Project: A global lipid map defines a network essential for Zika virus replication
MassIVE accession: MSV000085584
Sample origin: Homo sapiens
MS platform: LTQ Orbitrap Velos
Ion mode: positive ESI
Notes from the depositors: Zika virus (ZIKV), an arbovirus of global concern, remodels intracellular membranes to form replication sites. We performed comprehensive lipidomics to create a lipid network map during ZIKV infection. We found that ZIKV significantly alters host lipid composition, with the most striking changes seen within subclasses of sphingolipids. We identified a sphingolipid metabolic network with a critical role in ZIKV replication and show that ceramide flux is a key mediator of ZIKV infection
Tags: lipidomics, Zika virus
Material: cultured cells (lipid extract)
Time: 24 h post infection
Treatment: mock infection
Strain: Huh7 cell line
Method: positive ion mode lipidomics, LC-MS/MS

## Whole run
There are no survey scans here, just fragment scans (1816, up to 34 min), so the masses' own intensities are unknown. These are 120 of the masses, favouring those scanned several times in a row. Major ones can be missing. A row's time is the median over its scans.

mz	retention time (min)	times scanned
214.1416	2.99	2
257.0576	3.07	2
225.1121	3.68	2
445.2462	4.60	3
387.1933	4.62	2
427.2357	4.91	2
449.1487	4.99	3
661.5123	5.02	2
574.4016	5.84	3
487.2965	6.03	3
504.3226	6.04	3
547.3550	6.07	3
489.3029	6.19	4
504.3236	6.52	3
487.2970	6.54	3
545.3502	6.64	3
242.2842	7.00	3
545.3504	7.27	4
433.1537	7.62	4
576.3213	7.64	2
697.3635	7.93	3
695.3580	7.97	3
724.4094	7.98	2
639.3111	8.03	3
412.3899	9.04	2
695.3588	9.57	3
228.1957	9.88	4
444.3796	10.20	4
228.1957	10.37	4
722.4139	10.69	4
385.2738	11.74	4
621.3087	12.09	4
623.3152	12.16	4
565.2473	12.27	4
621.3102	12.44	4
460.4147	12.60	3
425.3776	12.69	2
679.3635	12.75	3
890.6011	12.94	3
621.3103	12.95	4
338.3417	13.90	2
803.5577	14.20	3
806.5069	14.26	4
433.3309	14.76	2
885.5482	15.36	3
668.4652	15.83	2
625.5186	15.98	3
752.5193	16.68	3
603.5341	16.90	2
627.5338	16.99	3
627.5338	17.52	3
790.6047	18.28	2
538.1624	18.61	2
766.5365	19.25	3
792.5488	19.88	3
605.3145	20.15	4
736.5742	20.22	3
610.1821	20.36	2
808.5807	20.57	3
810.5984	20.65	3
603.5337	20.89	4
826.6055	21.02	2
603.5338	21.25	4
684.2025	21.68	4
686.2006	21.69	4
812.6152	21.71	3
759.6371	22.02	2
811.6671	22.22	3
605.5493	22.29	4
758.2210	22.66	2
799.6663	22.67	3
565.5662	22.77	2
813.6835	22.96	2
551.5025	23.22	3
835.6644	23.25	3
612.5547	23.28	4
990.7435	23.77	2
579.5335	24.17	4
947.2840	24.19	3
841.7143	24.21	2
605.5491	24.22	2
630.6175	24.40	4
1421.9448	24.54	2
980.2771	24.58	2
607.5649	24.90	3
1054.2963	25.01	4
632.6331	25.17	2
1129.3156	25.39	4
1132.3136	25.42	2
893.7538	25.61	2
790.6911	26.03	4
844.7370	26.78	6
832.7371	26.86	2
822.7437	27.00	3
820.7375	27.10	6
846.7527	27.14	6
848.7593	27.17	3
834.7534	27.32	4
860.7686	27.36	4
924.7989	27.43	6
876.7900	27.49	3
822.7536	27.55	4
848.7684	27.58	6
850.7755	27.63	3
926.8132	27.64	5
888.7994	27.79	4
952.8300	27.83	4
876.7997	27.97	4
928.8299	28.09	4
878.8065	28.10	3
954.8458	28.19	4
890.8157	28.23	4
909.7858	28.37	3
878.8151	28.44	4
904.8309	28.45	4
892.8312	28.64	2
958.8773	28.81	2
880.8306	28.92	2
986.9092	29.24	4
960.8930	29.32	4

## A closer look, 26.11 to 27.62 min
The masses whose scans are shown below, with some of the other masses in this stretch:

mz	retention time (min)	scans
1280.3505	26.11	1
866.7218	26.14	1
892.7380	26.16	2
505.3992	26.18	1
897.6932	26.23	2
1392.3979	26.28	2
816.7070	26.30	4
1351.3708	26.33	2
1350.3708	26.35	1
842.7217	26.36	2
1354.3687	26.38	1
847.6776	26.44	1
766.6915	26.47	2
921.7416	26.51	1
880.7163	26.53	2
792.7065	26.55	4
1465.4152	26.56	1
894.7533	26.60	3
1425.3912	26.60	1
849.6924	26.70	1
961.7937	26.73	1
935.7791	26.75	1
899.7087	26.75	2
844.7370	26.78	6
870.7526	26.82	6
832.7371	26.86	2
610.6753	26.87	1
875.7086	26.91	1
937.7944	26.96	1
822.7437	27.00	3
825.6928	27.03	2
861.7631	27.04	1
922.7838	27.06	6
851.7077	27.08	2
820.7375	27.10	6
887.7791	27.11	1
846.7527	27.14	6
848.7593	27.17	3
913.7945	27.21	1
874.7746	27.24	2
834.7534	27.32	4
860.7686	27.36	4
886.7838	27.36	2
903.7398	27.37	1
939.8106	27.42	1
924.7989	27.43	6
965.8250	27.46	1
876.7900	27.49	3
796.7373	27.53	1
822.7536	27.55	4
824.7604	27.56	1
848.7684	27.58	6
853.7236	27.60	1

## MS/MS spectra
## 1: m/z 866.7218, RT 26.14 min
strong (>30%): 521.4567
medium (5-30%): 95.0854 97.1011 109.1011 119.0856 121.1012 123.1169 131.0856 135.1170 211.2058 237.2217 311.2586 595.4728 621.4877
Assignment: [M+NH4]+ of TG 52:7, C55H92O6 (rule-based lipid annotation).
Annotated peaks:
  95.0854 C7H11+
  97.1011 C7H13+
  109.1011 C8H13+
  119.0856 C9H11+
  121.1012 C9H13+
  123.1169 C9H15+
  131.0856 C10H11+
  135.1170 C10H15+
  211.2058 C14H27O+
  237.2217 C16H29O+
  311.2586 C19H35O3+
  521.4567 C33H61O4+
  595.4728 C39H63O4+
  621.4877 C41H65O4+

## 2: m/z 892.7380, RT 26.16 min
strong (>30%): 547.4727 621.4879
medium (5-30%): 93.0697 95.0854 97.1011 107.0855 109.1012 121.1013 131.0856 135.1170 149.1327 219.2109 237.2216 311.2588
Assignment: triacylglycerol; TG 54:8; C57H94O6; [M+NH4]+. Only the total of carbons and double bonds is known.
Annotated peaks:
  93.0697 C7H9+
  95.0854 C7H11+
  97.1011 C7H13+
  107.0855 C8H11+
  109.1012 C8H13+
  121.1013 C9H13+
  131.0856 C10H11+
  135.1170 C10H15+
  149.1327 C11H17+
  219.2109 C16H27+
  237.2216 C16H29O+
  311.2588 C19H35O3+
  547.4727 C35H63O4+
  621.4879 C41H65O4+

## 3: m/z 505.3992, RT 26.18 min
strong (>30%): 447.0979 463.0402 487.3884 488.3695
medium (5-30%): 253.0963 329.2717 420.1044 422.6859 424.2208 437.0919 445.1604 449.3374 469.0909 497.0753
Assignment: Composition C30H53N2O4+; not identified further.

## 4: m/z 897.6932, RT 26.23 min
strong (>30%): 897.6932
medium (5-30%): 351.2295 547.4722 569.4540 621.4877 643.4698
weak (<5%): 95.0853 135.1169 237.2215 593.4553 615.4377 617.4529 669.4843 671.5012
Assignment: Comes out with scan 2, and the two masses fit one molecule, C57H94O6, as [M+NH4]+ there and [M+Na]+ here. The ion is then C57H94NaO6+.
Annotated peaks:
  95.0853 C7H11+
  135.1169 C10H15+
  237.2215 C16H29O+
  351.2295 C22H32NaO2+
  547.4722 C35H63O4+
  615.4377 C39H60NaO4+
  617.4529 C39H62NaO4+
  669.4843 C43H66NaO4+
  897.6932 precursor

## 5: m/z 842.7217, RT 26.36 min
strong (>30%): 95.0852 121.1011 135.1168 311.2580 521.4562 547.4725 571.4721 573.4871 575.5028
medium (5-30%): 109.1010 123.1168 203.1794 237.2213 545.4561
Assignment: Level 3: TG 50:5 | C53H92O6 | [M+NH4]+.
Annotated peaks:
  95.0852 C7H11+
  109.1010 C8H13+
  121.1011 C9H13+
  123.1168 C9H15+
  135.1168 C10H15+
  203.1794 C15H23+
  237.2213 C16H29O+
  311.2580 C19H35O3+
  521.4562 C33H61O4+
  545.4561 C35H61O4+
  547.4725 C35H63O4+
  571.4721 C37H63O4+
  573.4871 C37H65O4+
  575.5028 C37H67O4+

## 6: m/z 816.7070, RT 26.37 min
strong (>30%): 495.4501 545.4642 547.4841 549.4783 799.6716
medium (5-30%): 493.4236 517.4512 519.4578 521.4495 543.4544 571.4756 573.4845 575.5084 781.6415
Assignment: Composition C51H94NO6+; not identified further.

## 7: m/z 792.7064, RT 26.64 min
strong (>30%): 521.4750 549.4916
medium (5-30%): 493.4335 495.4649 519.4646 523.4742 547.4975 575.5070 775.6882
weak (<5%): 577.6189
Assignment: Best ion formula, uncertain: C49H94NO6+.

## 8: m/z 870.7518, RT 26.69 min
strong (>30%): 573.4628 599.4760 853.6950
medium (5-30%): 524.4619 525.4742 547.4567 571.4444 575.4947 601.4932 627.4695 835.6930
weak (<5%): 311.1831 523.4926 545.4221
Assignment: Best ion formula, uncertain: C55H100NO6+. Much of the strong signal is not assigned to this ion.

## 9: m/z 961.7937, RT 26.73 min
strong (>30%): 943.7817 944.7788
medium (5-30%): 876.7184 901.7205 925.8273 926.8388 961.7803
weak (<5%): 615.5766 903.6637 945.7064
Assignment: Best ion formula, uncertain: C54H110N2O9P+.

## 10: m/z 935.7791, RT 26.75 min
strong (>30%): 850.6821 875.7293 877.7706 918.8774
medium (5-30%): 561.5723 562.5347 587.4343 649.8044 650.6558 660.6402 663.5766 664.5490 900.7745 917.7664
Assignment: Best ion formula, uncertain: C59H103N2O6+. Another ion of the same compound would help confirm this.
Annotated peaks:
  561.5723 C37H73N2O+
  562.5347 C40H68N+
  664.5490 C40H74NO6+
  850.6821 C53H90N2O6+•
  917.7664 C59H101N2O5+ (loss of H2O)

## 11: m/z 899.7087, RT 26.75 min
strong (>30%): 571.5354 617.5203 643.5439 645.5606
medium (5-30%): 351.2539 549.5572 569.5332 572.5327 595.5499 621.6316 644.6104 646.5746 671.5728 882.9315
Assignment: Composition C57H96NaO6+; not identified further. Likely class: Glycerolipids. A better scan would help confirm this.
Annotated peaks:
  351.2539 C21H35O4+
  572.5327 C42H68+•
  671.5728 C45H76NaO2+

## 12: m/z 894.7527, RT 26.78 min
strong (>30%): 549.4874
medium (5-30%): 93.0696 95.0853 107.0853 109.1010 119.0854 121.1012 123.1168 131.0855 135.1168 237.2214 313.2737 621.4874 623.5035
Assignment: Lipid: TG 54:7 (C57H96O6, [M+NH4]+). Sum composition; the individual chains are not resolved.
Annotated peaks:
  93.0696 C7H9+
  95.0853 C7H11+
  107.0853 C8H11+
  109.1010 C8H13+
  119.0854 C9H11+
  121.1012 C9H13+
  123.1168 C9H15+
  131.0855 C10H11+
  135.1168 C10H15+
  237.2214 C16H29O+
  313.2737 C19H37O3+
  549.4874 C35H65O4+
  621.4874 C41H65O4+
  623.5035 C41H67O4+

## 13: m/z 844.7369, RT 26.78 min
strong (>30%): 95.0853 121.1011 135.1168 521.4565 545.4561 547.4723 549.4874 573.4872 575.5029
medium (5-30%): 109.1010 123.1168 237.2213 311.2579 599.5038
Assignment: [M+NH4]+ of TG 50:4, C53H94O6 (rule-based lipid annotation). Only the total of carbons and double bonds is known.
Annotated peaks:
  95.0853 C7H11+
  109.1010 C8H13+
  121.1011 C9H13+
  123.1168 C9H15+
  135.1168 C10H15+
  237.2213 C16H29O+
  311.2579 C19H35O3+
  521.4565 C33H61O4+
  545.4561 C35H61O4+
  547.4723 C35H63O4+
  549.4874 C35H65O4+
  573.4872 C37H65O4+
  575.5029 C37H67O4+
  599.5038 C39H67O4+

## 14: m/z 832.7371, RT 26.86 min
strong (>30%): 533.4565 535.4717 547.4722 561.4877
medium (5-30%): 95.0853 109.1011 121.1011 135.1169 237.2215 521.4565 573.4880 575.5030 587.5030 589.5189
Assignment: Level 3: TG 49:3 | C52H94O6 | [M+NH4]+. Only the total of carbons and double bonds is known.
Annotated peaks:
  95.0853 C7H11+
  109.1011 C8H13+
  121.1011 C9H13+
  135.1169 C10H15+
  237.2215 C16H29O+
  521.4565 C33H61O4+
  533.4565 C34H61O4+
  535.4717 C34H63O4+
  547.4722 C35H63O4+
  561.4877 C36H65O4+
  573.4880 C37H65O4+
  575.5030 C37H67O4+
  587.5030 C38H67O4+
  589.5189 C38H69O4+

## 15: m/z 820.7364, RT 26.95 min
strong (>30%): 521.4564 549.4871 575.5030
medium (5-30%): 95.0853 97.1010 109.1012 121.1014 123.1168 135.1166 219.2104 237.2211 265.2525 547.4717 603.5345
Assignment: [M+NH4]+ of TG 48:2, C51H94O6 (rule-based lipid annotation). Sum composition; the individual chains are not resolved.
Annotated peaks:
  95.0853 C7H11+
  97.1010 C7H13+
  109.1012 C8H13+
  121.1014 C9H13+
  123.1168 C9H15+
  135.1166 C10H15+
  219.2104 C16H27+
  237.2211 C16H29O+
  265.2525 C18H33O+
  521.4564 C33H61O4+
  547.4717 C35H63O4+
  549.4871 C35H65O4+
  575.5030 C37H67O4+
  603.5345 C39H71O4+

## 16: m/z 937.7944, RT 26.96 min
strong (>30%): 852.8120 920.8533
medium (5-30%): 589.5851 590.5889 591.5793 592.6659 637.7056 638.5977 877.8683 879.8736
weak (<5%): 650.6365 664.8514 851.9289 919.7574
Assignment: Best ion formula, uncertain: C59H105N2O6+. Another ion of the same compound would help confirm this.

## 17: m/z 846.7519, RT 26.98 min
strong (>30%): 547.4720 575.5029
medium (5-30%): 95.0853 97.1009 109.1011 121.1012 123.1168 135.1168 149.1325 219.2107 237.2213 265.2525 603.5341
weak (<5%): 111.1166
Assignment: Lipid: TG 50:3 (C53H96O6, [M+NH4]+).
Annotated peaks:
  95.0853 C7H11+
  97.1009 C7H13+
  109.1011 C8H13+
  121.1012 C9H13+
  123.1168 C9H15+
  135.1168 C10H15+
  149.1325 C11H17+
  219.2107 C16H27+
  237.2213 C16H29O+
  265.2525 C18H33O+
  547.4720 C35H63O4+
  575.5029 C37H67O4+
  603.5341 C39H71O4+

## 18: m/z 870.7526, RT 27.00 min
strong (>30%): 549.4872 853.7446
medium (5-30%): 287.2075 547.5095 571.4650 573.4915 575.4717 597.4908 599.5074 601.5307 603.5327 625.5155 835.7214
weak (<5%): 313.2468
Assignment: [M+NH4]+ of TG 52:5, C55H96O6 (rule-based lipid annotation). Sum composition; the individual chains are not resolved.
Annotated peaks:
  547.5095 C36H67O3+
  549.4872 C35H65O4+
  603.5327 C39H71O4+

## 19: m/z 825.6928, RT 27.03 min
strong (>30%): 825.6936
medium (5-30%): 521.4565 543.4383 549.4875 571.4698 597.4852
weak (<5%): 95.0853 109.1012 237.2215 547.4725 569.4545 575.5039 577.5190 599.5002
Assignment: Comes out with scan 15, and the two masses fit one molecule, C51H94O6, as [M+NH4]+ there and [M+Na]+ here. The ion is then C51H94NaO6+.
Annotated peaks:
  95.0853 C7H11+
  109.1012 C8H13+
  237.2215 C16H29O+
  521.4565 C33H61O4+
  547.4725 C35H63O4+
  569.4545 C35H62NaO4+
  575.5039 C37H67O4+
  597.4852 C37H66NaO4+
  599.5002 C37H68NaO4+
  825.6936 precursor

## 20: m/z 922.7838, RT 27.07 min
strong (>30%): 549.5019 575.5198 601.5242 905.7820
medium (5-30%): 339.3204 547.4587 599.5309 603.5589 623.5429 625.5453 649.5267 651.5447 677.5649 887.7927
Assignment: Composition C59H104NO6+; not identified further. Likely class: Glycerolipids.
Annotated peaks:
  549.5019 C39H65O+
  575.5198 C41H67O+
  601.5242 C42H67NO+•
  649.5267 C39H71NO6+•
  651.5447 C39H73NO6+•
  905.7820 C59H103NO5+•

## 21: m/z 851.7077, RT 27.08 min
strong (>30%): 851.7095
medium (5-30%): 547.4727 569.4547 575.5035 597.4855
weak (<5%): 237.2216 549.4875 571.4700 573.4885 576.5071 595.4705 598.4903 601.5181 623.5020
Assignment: Elutes with scan 17, and the two masses fit one molecule, C53H96O6, as [M+NH4]+ there and [M+Na]+ here. That would make the ion C53H96NaO6+.
Annotated peaks:
  237.2216 C16H29O+
  547.4727 C35H63O4+
  573.4885 C37H65O4+
  575.5035 C37H67O4+
  595.4705 C37H64NaO4+
  623.5020 C39H68NaO4+
  851.7095 precursor

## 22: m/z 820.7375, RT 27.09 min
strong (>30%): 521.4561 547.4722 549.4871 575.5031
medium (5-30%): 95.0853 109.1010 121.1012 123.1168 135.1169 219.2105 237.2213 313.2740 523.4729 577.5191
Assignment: Lipid: TG 48:2 (C51H94O6, [M+NH4]+). Sum composition; the individual chains are not resolved.
Annotated peaks:
  95.0853 C7H11+
  109.1010 C8H13+
  121.1012 C9H13+
  123.1168 C9H15+
  135.1169 C10H15+
  219.2105 C16H27+
  237.2213 C16H29O+
  313.2740 C19H37O3+
  521.4561 C33H61O4+
  523.4729 C33H63O4+
  547.4722 C35H63O4+
  549.4871 C35H65O4+
  575.5031 C37H67O4+
  577.5191 C37H69O4+

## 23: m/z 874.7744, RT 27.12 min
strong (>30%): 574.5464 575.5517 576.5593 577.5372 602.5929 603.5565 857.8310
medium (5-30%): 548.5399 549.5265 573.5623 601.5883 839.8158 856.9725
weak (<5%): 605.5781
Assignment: Composition C55H102NO6+; not identified further. What was isolated is the M+2 isotope of that ion.

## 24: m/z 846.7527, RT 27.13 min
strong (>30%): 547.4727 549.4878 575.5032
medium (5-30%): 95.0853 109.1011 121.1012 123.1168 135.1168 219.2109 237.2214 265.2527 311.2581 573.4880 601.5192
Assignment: [M+NH4]+ of TG 50:3, C53H96O6 (rule-based lipid annotation). Only the total of carbons and double bonds is known.
Annotated peaks:
  95.0853 C7H11+
  109.1011 C8H13+
  121.1012 C9H13+
  123.1168 C9H15+
  135.1168 C10H15+
  219.2109 C16H27+
  237.2214 C16H29O+
  265.2527 C18H33O+
  311.2581 C19H35O3+
  547.4727 C35H63O4+
  549.4878 C35H65O4+
  573.4880 C37H65O4+
  575.5032 C37H67O4+
  601.5192 C39H69O4+

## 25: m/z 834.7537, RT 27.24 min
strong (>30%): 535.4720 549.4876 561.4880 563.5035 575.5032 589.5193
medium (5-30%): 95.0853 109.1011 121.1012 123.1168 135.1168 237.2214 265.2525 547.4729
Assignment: [M+NH4]+ of TG 49:2, C52H96O6 (rule-based lipid annotation).
Annotated peaks:
  95.0853 C7H11+
  109.1011 C8H13+
  121.1012 C9H13+
  123.1168 C9H15+
  135.1168 C10H15+
  237.2214 C16H29O+
  265.2525 C18H33O+
  535.4720 C34H63O4+
  547.4729 C35H63O4+
  549.4876 C35H65O4+
  561.4880 C36H65O4+
  563.5035 C36H67O4+
  575.5032 C37H67O4+
  589.5193 C38H69O4+

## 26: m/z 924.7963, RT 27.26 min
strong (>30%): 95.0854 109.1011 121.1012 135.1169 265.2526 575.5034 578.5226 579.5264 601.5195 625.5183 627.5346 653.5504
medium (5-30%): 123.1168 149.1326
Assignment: [M+NH4]+ of TG 56:6, C59H102O6 (rule-based lipid annotation). Sum composition; the individual chains are not resolved.
Annotated peaks:
  95.0854 C7H11+
  109.1011 C8H13+
  121.1012 C9H13+
  123.1168 C9H15+
  135.1169 C10H15+
  149.1326 C11H17+
  265.2526 C18H33O+
  575.5034 C37H67O4+
  601.5195 C39H69O4+
  625.5183 C41H69O4+
  627.5346 C41H71O4+
  653.5504 C43H73O4+

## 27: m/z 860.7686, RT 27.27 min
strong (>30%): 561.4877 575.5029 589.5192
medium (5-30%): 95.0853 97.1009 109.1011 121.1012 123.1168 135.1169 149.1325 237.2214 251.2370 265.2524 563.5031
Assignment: [M+NH4]+ of TG 51:3, C54H98O6 (rule-based lipid annotation).
Annotated peaks:
  95.0853 C7H11+
  97.1009 C7H13+
  109.1011 C8H13+
  121.1012 C9H13+
  123.1168 C9H15+
  135.1169 C10H15+
  149.1325 C11H17+
  237.2214 C16H29O+
  251.2370 C17H31O+
  265.2524 C18H33O+
  561.4877 C36H65O4+
  563.5031 C36H67O4+
  575.5029 C37H67O4+
  589.5192 C38H69O4+

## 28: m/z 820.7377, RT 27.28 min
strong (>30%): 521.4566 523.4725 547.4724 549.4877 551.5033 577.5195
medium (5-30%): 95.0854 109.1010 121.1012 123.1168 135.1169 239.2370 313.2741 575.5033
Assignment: Lipid: TG 48:2 (C51H94O6, [M+NH4]+). Sum composition; the individual chains are not resolved.
Annotated peaks:
  95.0854 C7H11+
  109.1010 C8H13+
  121.1012 C9H13+
  123.1168 C9H15+
  135.1169 C10H15+
  239.2370 C16H31O+
  313.2741 C19H37O3+
  521.4566 C33H61O4+
  523.4725 C33H63O4+
  547.4724 C35H63O4+
  549.4877 C35H65O4+
  551.5033 C35H67O4+
  575.5033 C37H67O4+
  577.5195 C37H69O4+

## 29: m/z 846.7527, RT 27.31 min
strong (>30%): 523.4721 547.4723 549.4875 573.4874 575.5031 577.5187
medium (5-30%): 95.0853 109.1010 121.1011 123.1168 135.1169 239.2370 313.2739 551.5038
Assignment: Level 3: TG 50:3 | C53H96O6 | [M+NH4]+. Sum composition; the individual chains are not resolved.
Annotated peaks:
  95.0853 C7H11+
  109.1010 C8H13+
  121.1011 C9H13+
  123.1168 C9H15+
  135.1169 C10H15+
  239.2370 C16H31O+
  313.2739 C19H37O3+
  523.4721 C33H63O4+
  547.4723 C35H63O4+
  549.4875 C35H65O4+
  551.5038 C35H67O4+
  573.4874 C37H65O4+
  575.5031 C37H67O4+
  577.5187 C37H69O4+

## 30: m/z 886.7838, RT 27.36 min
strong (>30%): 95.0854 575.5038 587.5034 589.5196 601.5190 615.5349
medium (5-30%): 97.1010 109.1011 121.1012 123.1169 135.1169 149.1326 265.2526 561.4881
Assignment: [M+NH4]+ of TG 53:4, C56H100O6 (rule-based lipid annotation).
Annotated peaks:
  95.0854 C7H11+
  97.1010 C7H13+
  109.1011 C8H13+
  121.1012 C9H13+
  123.1169 C9H15+
  135.1169 C10H15+
  149.1326 C11H17+
  265.2526 C18H33O+
  561.4881 C36H65O4+
  575.5038 C37H67O4+
  587.5034 C38H67O4+
  589.5196 C38H69O4+
  601.5190 C39H69O4+
  615.5349 C40H71O4+

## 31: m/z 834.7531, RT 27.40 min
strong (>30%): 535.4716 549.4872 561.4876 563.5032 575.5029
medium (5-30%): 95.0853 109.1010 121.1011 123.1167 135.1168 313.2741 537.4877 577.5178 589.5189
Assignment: Lipid: TG 49:2 (C52H96O6, [M+NH4]+). Only the total of carbons and double bonds is known.
Annotated peaks:
  95.0853 C7H11+
  109.1010 C8H13+
  121.1011 C9H13+
  123.1167 C9H15+
  135.1168 C10H15+
  313.2741 C19H37O3+
  535.4716 C34H63O4+
  537.4877 C34H65O4+
  549.4872 C35H65O4+
  561.4876 C36H65O4+
  563.5032 C36H67O4+
  575.5029 C37H67O4+
  577.5178 C37H69O4+
  589.5189 C38H69O4+

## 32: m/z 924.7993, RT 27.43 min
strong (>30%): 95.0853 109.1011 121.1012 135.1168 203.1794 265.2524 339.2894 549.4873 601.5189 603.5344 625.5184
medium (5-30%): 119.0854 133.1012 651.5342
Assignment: Lipid: TG 56:6 (C59H102O6, [M+NH4]+). Sum composition; the individual chains are not resolved.
Annotated peaks:
  95.0853 C7H11+
  109.1011 C8H13+
  119.0854 C9H11+
  121.1012 C9H13+
  133.1012 C10H13+
  135.1168 C10H15+
  203.1794 C15H23+
  265.2524 C18H33O+
  339.2894 C21H39O3+
  549.4873 C35H65O4+
  601.5189 C39H69O4+
  603.5344 C39H71O4+
  625.5184 C41H69O4+
  651.5342 C43H71O4+

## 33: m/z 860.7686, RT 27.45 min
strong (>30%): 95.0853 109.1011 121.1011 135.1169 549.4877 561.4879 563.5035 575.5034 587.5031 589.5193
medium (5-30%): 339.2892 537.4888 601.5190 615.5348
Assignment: [M+NH4]+ of TG 51:3, C54H98O6 (rule-based lipid annotation). Sum composition; the individual chains are not resolved.
Annotated peaks:
  95.0853 C7H11+
  109.1011 C8H13+
  121.1011 C9H13+
  135.1169 C10H15+
  339.2892 C21H39O3+
  537.4888 C34H65O4+
  549.4877 C35H65O4+
  561.4879 C36H65O4+
  563.5035 C36H67O4+
  575.5034 C37H67O4+
  587.5031 C38H67O4+
  589.5193 C38H69O4+
  601.5190 C39H69O4+
  615.5348 C40H71O4+

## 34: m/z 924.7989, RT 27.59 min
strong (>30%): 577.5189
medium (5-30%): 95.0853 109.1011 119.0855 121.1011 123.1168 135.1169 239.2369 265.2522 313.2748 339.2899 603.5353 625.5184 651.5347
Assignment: Lipid: TG 56:6 (C59H102O6, [M+NH4]+). Sum composition; the individual chains are not resolved.
Annotated peaks:
  95.0853 C7H11+
  109.1011 C8H13+
  119.0855 C9H11+
  121.1011 C9H13+
  123.1168 C9H15+
  135.1169 C10H15+
  239.2369 C16H31O+
  265.2522 C18H33O+
  313.2748 C19H37O3+
  339.2899 C21H39O3+
  577.5189 C37H69O4+
  603.5353 C39H71O4+
  625.5184 C41H69O4+
  651.5347 C43H71O4+

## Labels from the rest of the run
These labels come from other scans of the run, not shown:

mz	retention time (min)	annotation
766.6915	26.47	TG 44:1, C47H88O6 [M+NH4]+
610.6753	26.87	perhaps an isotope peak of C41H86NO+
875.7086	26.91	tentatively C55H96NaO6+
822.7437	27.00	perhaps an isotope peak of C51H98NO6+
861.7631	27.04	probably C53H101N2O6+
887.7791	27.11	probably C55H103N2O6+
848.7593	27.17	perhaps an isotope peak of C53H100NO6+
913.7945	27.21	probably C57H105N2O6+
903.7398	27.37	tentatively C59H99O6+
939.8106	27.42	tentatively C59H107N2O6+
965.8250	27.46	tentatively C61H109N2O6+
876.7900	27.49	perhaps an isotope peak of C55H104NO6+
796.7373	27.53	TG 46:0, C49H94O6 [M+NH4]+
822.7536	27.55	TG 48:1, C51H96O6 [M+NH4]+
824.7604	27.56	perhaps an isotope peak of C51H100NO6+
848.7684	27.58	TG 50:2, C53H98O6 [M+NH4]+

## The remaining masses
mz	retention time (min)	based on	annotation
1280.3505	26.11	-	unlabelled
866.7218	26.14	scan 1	TG 52:7, C55H92O6 [M+NH4]+
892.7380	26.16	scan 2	TG 54:8, C57H94O6 [M+NH4]+
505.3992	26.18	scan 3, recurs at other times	probably C30H53N2O4+ (perhaps background, or a peak's tail)
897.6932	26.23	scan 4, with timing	probably [M+Na]+ of the molecule that gives 892.7380 (TG 54:8)
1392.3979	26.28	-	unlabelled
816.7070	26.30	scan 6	probably C51H94NO6+
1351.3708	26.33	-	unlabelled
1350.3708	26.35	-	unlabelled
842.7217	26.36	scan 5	TG 50:5, C53H92O6 [M+NH4]+
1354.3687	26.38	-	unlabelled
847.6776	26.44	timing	probably [M+Na]+ of the molecule that gives 842.7217 (TG 50:5)
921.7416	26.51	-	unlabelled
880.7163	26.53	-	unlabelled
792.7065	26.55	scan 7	tentatively C49H94NO6+
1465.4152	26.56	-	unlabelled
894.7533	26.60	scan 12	TG 54:7, C57H96O6 [M+NH4]+
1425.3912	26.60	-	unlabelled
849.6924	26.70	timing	probably [M+Na]+ of the molecule that gives 844.7370 (TG 50:4)
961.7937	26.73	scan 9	tentatively C54H110N2O9P+
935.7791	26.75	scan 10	tentatively C59H103N2O6+
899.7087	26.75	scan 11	probably C57H96NaO6+
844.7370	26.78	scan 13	TG 50:4, C53H94O6 [M+NH4]+
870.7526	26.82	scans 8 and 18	TG 52:5, C55H96O6 [M+NH4]+
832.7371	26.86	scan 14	TG 49:3, C52H94O6 [M+NH4]+
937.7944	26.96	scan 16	tentatively C59H105N2O6+
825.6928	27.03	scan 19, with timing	probably [M+Na]+ of the molecule that gives 820.7375 (TG 48:2)
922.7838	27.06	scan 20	C59H104NO6+
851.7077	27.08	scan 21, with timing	probably [M+Na]+ of the molecule that gives 846.7527 (TG 50:3)
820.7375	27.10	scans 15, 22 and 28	TG 48:2, C51H94O6 [M+NH4]+
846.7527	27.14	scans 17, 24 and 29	TG 50:3, C53H96O6 [M+NH4]+
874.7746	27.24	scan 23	perhaps an isotope peak of C55H102NO6+
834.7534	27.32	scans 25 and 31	TG 49:2, C52H96O6 [M+NH4]+
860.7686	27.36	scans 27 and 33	TG 51:3, C54H98O6 [M+NH4]+
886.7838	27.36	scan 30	TG 53:4, C56H100O6 [M+NH4]+
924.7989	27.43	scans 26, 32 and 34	TG 56:6, C59H102O6 [M+NH4]+
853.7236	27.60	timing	probably [M+Na]+ of the molecule that gives 848.7684 (TG 50:2)

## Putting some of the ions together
- At 26.16 min, 2 masses probably come from one molecule, TG 54:8 (C57H94O6): 892.7380 [M+NH4]+ and 897.6932 [M+Na]+.
- At 26.36 min, 2 masses probably come from one molecule, TG 50:5 (C53H92O6): 842.7217 [M+NH4]+ and 847.6776 [M+Na]+.
- At 26.78 min, 2 masses probably come from one molecule, TG 50:4 (C53H94O6): 844.7370 [M+NH4]+ and 849.6924 [M+Na]+.
- At 27.10 min, 2 masses probably come from one molecule, TG 48:2 (C51H94O6): 820.7375 [M+NH4]+ and 825.6928 [M+Na]+.
- At 27.14 min, 2 masses probably come from one molecule, TG 50:3 (C53H96O6): 846.7527 [M+NH4]+ and 851.7077 [M+Na]+.
- At 27.58 min, 2 masses probably come from one molecule, TG 50:2 (C53H98O6): 848.7684 [M+NH4]+ and 853.7236 [M+Na]+.